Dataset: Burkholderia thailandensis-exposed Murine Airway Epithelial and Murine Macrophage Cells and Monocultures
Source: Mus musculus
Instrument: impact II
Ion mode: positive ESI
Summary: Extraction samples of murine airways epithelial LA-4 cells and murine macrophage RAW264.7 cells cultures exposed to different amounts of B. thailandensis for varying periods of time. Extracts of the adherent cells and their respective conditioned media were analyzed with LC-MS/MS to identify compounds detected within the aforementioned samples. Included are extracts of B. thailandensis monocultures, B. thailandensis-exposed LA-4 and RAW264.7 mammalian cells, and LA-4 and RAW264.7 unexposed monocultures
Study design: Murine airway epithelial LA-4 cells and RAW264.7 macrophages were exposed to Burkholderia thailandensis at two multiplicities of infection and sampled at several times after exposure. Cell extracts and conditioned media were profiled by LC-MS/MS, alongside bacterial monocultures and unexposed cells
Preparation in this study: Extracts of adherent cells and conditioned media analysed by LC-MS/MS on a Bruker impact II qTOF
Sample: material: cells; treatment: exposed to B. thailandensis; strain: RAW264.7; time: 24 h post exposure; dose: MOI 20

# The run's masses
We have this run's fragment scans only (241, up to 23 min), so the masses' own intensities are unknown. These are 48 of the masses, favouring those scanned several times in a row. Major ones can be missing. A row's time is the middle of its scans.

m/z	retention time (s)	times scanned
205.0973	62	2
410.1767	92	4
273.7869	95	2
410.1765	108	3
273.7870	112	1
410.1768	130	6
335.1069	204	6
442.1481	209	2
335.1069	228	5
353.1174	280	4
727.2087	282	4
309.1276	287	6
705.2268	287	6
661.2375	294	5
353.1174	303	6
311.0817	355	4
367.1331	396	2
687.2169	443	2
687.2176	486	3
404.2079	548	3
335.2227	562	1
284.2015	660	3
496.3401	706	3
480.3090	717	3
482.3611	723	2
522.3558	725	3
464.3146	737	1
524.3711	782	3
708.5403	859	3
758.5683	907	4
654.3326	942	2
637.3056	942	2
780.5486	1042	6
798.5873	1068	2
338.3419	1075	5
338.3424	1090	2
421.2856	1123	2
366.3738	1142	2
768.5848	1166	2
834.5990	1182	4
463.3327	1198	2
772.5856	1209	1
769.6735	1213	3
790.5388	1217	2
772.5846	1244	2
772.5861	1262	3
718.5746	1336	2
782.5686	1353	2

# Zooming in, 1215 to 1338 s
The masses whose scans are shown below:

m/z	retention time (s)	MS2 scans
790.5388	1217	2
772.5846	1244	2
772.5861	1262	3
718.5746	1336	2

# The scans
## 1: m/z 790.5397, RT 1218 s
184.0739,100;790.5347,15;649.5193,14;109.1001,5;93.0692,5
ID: Composition C45H77NO8P+; not identified further. Class: Glycerophospholipids.
Peak formulas, by exact mass: m/z 93.0692 C7H9+; m/z 109.1001 C8H13+; m/z 649.5193 C43H69O4+ (C2H8NO4P lost); m/z 790.5347 C45H77NO8P+ (precursor)

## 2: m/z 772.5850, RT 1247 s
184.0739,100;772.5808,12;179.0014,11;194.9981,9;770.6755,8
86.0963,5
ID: Composition C43H83NO8P+; not identified further.
Peak formulas, by exact mass: m/z 86.0963 C5H12N+; m/z 772.5808 C43H83NO8P+ (precursor)

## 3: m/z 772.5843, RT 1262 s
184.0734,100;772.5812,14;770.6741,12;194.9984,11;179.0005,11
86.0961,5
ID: Composition C43H83NO8P+; not identified further.
Peak formulas, by exact mass: m/z 86.0961 C5H12N+; m/z 772.5812 C43H83NO8P+ (precursor)

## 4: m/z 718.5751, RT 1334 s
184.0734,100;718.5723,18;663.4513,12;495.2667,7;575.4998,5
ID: Level 3: PC O-32:1 | C40H80NO7P | [M+H]+. Only the total of carbons and double bonds is known.
Peak formulas, by exact mass: m/z 575.4998 C37H67O4+; m/z 718.5723 C40H81NO7P+ (precursor)

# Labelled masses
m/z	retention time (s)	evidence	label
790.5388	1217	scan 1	C45H77NO8P+
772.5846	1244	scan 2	C43H83NO8P+
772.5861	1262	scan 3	C43H83NO8P+
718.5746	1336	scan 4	PC O-32:1, C40H80NO7P [M+H]+